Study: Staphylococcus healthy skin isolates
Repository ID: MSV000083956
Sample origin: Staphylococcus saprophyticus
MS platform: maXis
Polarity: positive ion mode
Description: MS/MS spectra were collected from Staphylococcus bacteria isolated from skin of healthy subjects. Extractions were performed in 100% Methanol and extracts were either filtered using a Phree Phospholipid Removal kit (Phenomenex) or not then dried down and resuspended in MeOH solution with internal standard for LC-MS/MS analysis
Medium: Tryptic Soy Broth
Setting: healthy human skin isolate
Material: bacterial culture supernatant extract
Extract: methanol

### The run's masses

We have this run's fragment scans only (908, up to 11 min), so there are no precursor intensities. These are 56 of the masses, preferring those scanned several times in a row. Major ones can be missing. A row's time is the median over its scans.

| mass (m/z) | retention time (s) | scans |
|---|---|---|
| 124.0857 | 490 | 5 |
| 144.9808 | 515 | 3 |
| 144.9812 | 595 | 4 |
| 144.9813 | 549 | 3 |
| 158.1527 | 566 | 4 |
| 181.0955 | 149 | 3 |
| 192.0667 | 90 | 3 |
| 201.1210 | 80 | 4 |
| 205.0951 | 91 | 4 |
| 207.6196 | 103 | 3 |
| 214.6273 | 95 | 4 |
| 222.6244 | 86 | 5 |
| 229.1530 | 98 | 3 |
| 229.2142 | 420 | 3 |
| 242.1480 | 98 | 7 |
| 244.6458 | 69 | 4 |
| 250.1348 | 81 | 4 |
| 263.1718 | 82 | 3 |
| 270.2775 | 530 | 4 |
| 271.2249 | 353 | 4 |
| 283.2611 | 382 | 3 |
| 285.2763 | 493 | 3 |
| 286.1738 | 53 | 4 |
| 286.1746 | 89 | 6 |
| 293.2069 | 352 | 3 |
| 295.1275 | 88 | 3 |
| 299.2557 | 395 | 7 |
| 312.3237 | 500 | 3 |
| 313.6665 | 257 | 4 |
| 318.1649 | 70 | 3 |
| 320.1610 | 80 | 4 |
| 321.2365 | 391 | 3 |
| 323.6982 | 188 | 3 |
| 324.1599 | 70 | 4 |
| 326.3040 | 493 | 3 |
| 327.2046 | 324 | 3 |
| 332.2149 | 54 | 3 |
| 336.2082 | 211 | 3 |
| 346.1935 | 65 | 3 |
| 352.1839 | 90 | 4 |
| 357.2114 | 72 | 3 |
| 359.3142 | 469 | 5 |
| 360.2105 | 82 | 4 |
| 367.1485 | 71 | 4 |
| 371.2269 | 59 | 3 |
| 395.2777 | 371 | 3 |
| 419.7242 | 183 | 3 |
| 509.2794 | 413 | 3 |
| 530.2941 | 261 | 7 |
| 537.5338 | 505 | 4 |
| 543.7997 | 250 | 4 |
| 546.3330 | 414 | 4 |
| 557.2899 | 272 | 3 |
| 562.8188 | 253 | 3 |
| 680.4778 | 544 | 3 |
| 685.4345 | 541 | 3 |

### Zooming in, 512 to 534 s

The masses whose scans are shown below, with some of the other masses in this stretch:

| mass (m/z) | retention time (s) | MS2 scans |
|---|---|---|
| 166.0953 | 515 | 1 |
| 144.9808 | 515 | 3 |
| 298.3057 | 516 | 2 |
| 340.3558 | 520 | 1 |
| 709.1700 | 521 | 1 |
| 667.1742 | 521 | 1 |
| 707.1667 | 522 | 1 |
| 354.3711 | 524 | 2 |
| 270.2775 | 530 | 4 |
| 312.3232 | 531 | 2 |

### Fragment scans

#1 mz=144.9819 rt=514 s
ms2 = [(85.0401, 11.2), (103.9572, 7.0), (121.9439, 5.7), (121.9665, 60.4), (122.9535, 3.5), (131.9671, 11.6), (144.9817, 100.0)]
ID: Likely inorganic or metal-containing ion. Estimated probability 0.80.

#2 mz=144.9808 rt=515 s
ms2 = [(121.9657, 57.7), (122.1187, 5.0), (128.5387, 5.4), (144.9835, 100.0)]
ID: Likely iron adduct ion: FeC3H7NO2+. This scan alone may not settle the call. Estimated probability 0.93.

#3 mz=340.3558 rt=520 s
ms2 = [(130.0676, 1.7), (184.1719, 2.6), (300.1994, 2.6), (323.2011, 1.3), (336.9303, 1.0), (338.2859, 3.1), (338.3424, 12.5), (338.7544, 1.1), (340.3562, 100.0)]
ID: Ion formula C22H46NO+; adduct and structure open. This scan alone may not settle the call.

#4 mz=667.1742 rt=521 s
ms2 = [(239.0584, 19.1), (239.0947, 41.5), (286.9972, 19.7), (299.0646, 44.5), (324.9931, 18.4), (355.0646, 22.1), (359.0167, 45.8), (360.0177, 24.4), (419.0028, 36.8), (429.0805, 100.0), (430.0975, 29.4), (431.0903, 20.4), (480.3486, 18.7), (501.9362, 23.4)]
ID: Likely siloxane background ion. This scan alone may not settle the call. Estimated probability 0.93.

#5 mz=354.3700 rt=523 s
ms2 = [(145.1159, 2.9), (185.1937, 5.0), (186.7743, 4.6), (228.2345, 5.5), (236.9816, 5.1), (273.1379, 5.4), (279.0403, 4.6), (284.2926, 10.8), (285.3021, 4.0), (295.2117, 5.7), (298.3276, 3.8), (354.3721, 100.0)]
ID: Ion formula C23H48NO+; adduct and structure open. This scan alone may not settle the call.

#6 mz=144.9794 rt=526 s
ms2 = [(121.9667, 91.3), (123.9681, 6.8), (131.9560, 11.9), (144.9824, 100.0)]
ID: Likely inorganic or metal-containing ion. This scan alone may not settle the call. Estimated probability 0.70.

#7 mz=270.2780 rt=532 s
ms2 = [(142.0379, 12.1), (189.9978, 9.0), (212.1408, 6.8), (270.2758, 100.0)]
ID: Best ion formula, uncertain: C17H36NO+. This scan alone may not settle the call.

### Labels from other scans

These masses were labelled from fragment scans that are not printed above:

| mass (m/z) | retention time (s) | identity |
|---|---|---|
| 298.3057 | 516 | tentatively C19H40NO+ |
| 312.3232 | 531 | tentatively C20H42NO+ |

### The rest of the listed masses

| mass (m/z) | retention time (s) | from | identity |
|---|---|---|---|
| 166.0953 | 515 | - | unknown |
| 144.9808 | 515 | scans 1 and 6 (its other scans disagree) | probably an inorganic or metal-containing ion |
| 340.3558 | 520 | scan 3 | probably C22H46NO+ |
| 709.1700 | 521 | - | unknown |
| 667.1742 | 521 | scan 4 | probably a siloxane background ion |
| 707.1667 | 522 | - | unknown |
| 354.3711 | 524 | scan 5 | probably C23H48NO+ |
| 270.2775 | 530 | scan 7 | tentatively C17H36NO+ |